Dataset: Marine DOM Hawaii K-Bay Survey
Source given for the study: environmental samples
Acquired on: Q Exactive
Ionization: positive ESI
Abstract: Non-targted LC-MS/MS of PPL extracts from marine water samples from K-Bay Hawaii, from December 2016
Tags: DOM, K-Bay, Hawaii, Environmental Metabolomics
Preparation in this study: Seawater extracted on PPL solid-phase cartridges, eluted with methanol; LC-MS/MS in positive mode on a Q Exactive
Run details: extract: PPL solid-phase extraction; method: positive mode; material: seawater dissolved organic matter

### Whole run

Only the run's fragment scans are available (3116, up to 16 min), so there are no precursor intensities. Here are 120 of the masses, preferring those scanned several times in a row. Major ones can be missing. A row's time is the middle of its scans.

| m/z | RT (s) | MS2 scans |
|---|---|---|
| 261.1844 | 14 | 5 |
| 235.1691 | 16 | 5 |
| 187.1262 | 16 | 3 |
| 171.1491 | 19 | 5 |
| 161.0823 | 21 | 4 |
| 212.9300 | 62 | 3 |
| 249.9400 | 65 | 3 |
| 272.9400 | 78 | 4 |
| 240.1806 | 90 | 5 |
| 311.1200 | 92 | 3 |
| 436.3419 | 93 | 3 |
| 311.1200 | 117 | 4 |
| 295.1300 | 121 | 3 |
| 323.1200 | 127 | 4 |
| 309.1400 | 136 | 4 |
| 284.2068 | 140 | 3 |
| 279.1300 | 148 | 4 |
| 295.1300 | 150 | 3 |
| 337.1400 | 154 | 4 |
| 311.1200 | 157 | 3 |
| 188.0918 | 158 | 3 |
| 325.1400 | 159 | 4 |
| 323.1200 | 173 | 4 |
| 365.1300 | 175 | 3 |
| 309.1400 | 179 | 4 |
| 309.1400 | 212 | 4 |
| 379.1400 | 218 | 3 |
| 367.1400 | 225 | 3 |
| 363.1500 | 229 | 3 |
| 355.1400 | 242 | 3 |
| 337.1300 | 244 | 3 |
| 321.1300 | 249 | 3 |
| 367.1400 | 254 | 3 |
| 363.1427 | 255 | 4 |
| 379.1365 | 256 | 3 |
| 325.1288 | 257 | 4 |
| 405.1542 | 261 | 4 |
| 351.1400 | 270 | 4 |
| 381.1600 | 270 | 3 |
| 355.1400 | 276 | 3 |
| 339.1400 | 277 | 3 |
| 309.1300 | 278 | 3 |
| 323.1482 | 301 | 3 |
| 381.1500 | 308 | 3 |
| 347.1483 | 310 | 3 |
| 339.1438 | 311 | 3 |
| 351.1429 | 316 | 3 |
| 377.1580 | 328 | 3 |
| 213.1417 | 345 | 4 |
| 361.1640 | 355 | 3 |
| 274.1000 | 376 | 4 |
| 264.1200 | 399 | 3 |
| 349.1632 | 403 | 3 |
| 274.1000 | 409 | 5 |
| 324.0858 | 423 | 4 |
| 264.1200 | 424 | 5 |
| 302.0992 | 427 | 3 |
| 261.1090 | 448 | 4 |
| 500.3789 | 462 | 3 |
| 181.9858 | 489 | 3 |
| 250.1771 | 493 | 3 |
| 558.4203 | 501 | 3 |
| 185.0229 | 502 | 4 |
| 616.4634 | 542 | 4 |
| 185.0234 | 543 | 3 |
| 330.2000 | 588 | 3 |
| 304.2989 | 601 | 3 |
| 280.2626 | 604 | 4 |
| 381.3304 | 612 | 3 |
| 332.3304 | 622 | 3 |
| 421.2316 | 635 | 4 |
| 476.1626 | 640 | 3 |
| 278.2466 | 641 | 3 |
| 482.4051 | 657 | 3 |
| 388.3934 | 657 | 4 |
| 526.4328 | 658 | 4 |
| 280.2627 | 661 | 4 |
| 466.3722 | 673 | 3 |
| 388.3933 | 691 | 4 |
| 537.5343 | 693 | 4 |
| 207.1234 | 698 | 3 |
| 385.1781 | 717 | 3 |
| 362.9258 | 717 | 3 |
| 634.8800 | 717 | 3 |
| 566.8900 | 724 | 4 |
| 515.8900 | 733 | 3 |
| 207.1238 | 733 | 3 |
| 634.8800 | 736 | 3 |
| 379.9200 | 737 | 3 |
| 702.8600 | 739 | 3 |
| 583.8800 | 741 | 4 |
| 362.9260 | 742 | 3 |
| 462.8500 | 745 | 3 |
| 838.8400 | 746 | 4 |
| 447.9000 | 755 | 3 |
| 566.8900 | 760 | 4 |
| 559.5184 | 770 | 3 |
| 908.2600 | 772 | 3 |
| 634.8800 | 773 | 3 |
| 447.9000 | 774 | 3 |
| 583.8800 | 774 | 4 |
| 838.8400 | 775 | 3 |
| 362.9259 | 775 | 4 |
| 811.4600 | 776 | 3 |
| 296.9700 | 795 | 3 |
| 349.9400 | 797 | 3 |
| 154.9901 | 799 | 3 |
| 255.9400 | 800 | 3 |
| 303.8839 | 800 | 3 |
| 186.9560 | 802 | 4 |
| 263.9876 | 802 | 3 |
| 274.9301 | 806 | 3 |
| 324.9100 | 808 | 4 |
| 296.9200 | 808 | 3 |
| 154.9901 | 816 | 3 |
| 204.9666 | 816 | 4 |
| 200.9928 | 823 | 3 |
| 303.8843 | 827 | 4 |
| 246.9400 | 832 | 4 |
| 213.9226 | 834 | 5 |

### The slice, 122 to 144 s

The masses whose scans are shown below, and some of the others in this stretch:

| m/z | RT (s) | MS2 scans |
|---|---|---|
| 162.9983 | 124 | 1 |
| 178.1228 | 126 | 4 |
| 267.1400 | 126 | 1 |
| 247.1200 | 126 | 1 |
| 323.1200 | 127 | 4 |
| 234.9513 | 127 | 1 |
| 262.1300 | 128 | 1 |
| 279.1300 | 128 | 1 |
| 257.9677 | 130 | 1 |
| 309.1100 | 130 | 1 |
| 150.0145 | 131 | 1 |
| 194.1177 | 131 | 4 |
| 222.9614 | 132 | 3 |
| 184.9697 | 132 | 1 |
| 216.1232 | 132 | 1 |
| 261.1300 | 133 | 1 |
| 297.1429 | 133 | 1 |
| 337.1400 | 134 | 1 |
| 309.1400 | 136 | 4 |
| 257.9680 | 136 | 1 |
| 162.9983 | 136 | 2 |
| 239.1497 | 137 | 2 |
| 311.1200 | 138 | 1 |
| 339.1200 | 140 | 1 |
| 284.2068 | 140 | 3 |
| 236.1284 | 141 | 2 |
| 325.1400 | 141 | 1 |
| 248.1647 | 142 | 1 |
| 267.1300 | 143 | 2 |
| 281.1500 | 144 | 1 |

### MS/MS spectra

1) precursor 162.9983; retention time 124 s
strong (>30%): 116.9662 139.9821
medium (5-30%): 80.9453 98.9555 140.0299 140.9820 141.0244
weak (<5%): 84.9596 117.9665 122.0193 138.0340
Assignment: Likely inorganic or metal-containing ion.

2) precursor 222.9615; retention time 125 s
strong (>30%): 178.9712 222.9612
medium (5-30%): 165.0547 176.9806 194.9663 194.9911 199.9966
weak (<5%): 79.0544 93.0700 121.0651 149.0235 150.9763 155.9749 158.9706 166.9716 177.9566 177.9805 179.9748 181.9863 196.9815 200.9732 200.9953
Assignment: Likely inorganic or metal-containing ion.

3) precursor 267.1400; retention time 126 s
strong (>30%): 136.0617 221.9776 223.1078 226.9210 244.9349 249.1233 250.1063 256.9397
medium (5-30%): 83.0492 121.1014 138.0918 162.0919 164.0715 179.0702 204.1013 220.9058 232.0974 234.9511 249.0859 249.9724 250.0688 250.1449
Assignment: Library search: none. Formula: undetermined. Small ions: 121.1014 C9H13+, 83.0492 C5H7O+.

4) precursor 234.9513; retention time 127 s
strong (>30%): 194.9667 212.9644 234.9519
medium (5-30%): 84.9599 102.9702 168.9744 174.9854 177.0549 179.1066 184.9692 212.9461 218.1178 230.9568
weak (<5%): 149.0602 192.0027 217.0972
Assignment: Likely inorganic or metal-containing ion.

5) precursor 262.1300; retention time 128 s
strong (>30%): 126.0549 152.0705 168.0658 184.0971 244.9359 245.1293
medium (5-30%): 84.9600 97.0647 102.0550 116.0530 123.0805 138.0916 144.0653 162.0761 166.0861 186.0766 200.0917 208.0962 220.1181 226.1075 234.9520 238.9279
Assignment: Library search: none. Formula: undetermined. Small ions: 144.0653 C6H10NO3+, 138.0916 C8H12NO+, 126.0549 C6H8NO2+, 123.0805 C8H11O+, 102.0550 C4H8NO2+.

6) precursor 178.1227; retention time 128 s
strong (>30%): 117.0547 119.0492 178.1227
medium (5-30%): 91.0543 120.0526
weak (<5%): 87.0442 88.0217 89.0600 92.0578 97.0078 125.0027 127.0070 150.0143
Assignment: Best ion formula, uncertain: C11H16NO+.
Peaks: 178.1227 = C11H16NO+ precursor; 119.0492 = C8H7O+ (C3H9N lost); 91.0543 = C7H7+ (C4H9NO lost)

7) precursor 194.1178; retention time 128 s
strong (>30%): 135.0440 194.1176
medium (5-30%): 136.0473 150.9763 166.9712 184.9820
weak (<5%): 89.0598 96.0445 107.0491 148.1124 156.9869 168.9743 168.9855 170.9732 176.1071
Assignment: Composition C11H16NO2+; not identified further.
Peaks: 194.1176 = C11H16NO2+ precursor; 135.0440 = C8H7O2+ (C3H9N lost); 107.0491 = C7H7O+ (C4H9NO lost)

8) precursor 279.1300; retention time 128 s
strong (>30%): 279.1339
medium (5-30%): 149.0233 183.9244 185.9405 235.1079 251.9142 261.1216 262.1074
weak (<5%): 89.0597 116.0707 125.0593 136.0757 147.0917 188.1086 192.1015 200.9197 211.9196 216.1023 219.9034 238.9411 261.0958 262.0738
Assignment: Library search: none. Formula: undetermined. Small ions: 136.0757 C8H10NO+, 116.0707 C5H10NO2+, 89.0597 C4H9O2+.

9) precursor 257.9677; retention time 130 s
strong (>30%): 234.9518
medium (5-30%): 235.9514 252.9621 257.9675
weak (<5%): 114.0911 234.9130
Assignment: Likely inorganic or metal-containing ion. A better scan would help confirm this.

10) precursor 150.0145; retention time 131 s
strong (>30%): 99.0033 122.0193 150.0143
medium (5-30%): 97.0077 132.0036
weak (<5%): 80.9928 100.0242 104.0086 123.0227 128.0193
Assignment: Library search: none. Formula: undetermined. Neutral losses: H2O to 132.0036, CO to 122.0193.

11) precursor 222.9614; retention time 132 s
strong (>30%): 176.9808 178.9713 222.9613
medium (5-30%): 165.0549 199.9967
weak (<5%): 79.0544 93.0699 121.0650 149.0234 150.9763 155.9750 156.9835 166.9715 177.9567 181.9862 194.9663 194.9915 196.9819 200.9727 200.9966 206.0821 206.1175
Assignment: Likely inorganic or metal-containing ion.

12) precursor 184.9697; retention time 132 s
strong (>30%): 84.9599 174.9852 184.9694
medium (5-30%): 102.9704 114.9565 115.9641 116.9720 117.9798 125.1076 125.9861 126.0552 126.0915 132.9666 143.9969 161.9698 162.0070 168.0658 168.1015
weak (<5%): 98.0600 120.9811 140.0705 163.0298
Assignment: Likely inorganic or metal-containing ion.

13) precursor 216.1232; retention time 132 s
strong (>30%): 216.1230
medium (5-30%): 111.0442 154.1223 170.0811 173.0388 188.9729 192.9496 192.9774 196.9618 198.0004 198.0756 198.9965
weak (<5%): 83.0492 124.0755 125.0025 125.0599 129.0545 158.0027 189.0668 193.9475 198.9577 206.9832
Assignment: Composition C10H18NO4+; not identified further. A better scan would help confirm this.

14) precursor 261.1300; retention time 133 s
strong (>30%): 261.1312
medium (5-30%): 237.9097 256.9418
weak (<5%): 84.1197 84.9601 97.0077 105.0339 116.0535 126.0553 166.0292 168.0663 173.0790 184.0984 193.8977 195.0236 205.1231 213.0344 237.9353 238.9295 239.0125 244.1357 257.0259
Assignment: Composition C10H22NaO6+; not identified further. Another ion of the same compound would help confirm this.

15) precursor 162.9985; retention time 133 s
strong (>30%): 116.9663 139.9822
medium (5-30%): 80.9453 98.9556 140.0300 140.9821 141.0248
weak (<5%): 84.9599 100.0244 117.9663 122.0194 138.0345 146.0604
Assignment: Likely inorganic or metal-containing ion.

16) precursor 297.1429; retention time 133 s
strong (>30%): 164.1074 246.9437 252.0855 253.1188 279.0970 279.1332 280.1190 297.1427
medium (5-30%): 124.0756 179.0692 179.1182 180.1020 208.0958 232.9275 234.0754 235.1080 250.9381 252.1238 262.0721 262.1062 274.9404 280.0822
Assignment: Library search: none. Formula candidates: C14H21N2O5+, score 0.82. The first would be C14H20N2O5 as [M+H]+. Assuming C14H21N2O5+: fragments: 280.1190 C14H18NO5+, 279.1332 C14H19N2O4+, 262.1062 C14H16NO4+, 253.1188 C12H17N2O4+, 252.1238 C13H18NO4+, 252.0855 C12H14NO5+, 235.1080 C12H15N2O3+, 234.0754 C12H12NO4+, 208.0958 C11H14NO3+, 180.1020 C10H14NO2+, 179.1182 C10H15N2O+, 164.1074 C10H14NO+, 124.0756 C7H10NO+. Neutral losses: H2O to 279.1332, H2O + NH3 to 262.1062, C2H7N to 252.0855.

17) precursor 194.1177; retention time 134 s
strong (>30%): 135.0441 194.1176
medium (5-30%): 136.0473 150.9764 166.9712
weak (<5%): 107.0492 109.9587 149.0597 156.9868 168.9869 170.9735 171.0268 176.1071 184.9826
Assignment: Composition C11H16NO2+; not identified further.
Peaks: 194.1176 = C11H16NO2+ precursor; 176.1071 = C11H14NO+ (H2O lost); 135.0441 = C8H7O2+ (C3H9N lost); 107.0492 = C7H7O+ (C4H9NO lost)

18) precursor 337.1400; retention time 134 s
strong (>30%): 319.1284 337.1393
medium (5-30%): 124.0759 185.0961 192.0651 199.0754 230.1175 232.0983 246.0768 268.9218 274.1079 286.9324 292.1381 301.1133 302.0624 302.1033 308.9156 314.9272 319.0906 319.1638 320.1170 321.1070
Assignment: Best ion formula, uncertain: C16H21N2O6+. A better scan would help confirm this.

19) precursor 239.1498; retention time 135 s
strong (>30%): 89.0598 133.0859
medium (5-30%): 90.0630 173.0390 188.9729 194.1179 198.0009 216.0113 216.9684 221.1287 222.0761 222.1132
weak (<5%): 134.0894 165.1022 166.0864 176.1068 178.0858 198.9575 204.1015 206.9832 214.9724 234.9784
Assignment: Best ion formula, uncertain: C10H23O6+.
Peaks: 133.0859 = C6H13O3+; 89.0598 = C4H9O2+
Possible structures for C10H22O6 [M+H]+ (probability): pentaethylene glycol, OCCOCCOCCOCCOCCO (0.15); none of these (0.85)

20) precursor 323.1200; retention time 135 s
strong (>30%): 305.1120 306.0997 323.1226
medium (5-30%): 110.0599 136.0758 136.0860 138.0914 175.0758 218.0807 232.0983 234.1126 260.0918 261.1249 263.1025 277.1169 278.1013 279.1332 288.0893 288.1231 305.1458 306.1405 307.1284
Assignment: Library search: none. Formula: undetermined. Small ions: 138.0914 C8H12NO+, 136.0758 C8H10NO+.

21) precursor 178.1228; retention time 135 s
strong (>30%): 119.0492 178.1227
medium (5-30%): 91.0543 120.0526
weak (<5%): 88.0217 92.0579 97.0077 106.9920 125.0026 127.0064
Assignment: Composition C11H16NO+; not identified further.
Peaks: 178.1227 = C11H16NO+ precursor; 119.0492 = C8H7O+ (C3H9N lost); 91.0543 = C7H7+ (C4H9NO lost)

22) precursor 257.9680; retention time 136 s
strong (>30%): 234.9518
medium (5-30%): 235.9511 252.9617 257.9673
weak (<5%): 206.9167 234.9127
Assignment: Likely inorganic or metal-containing ion. A better scan would help confirm this.

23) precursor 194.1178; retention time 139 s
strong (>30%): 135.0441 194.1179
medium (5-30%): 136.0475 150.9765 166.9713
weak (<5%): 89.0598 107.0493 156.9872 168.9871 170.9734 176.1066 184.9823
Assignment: Composition C11H16NO2+; not identified further.
Peaks: 194.1179 = C11H16NO2+ precursor; 176.1066 = C11H14NO+ (H2O lost); 135.0441 = C8H7O2+ (C3H9N lost); 107.0493 = C7H7O+ (C4H9NO lost)

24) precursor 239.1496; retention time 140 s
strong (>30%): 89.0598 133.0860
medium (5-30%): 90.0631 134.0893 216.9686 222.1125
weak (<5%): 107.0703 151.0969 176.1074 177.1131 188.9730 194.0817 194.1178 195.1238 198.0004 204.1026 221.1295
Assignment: Likely pentaethylene glycol, OCCOCCOCCOCCOCCO (C10H22O6, [M+H]+). Class: Organooxygen compounds. A better scan would help confirm this.
Peaks: 133.0860 = C6H13O3+ (*CCOCCOCCO); 89.0598 = C4H9O2+ (*CCOCCO)
Possible structures for C10H22O6 [M+H]+ (probability): pentaethylene glycol, OCCOCCOCCOCCOCCO (0.72); none of these (0.28)

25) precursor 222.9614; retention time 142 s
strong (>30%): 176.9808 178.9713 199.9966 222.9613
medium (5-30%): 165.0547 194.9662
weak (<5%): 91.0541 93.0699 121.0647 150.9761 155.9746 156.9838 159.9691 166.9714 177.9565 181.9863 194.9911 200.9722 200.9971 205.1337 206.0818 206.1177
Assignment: Likely inorganic or metal-containing ion.

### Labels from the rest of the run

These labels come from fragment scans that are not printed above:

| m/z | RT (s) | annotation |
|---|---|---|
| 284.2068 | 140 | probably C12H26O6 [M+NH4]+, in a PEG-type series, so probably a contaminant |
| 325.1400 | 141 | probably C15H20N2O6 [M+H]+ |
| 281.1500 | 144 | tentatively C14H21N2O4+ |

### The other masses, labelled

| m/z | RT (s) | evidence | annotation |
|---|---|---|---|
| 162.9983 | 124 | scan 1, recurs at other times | probably an inorganic or metal-containing ion (perhaps background, or a peak's tail) |
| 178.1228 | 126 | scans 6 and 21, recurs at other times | tentatively C11H16NO+ (perhaps background, or a peak's tail) |
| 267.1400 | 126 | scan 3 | not assigned |
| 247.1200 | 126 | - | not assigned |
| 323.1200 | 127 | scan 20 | not assigned |
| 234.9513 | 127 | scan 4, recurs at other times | probably an inorganic or metal-containing ion (perhaps background, or a peak's tail) |
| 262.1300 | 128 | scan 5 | not assigned |
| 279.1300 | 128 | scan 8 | not assigned |
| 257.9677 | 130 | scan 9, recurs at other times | probably an inorganic or metal-containing ion (perhaps background, or a peak's tail) |
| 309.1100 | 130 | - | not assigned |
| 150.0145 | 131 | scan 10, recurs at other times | not assigned (perhaps background, or a peak's tail) |
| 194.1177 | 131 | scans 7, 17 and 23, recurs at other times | C11H16NO2+ (perhaps background, or a peak's tail) |
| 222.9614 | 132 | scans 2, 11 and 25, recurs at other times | probably an inorganic or metal-containing ion (perhaps background, or a peak's tail) |
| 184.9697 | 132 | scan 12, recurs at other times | probably an inorganic or metal-containing ion (perhaps background, or a peak's tail) |
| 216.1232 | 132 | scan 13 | probably C10H18NO4+ |
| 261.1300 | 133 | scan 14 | probably C10H22NaO6+ |
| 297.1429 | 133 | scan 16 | not assigned |
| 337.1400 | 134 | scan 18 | tentatively C16H21N2O6+ |
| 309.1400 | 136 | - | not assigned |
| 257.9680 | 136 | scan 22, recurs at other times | probably an inorganic or metal-containing ion (perhaps background, or a peak's tail) |
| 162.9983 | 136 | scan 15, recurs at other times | probably an inorganic or metal-containing ion (perhaps background, or a peak's tail) |
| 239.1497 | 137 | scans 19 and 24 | likely pentaethylene glycol, C10H22O6 [M+H]+, usually a lab contaminant |
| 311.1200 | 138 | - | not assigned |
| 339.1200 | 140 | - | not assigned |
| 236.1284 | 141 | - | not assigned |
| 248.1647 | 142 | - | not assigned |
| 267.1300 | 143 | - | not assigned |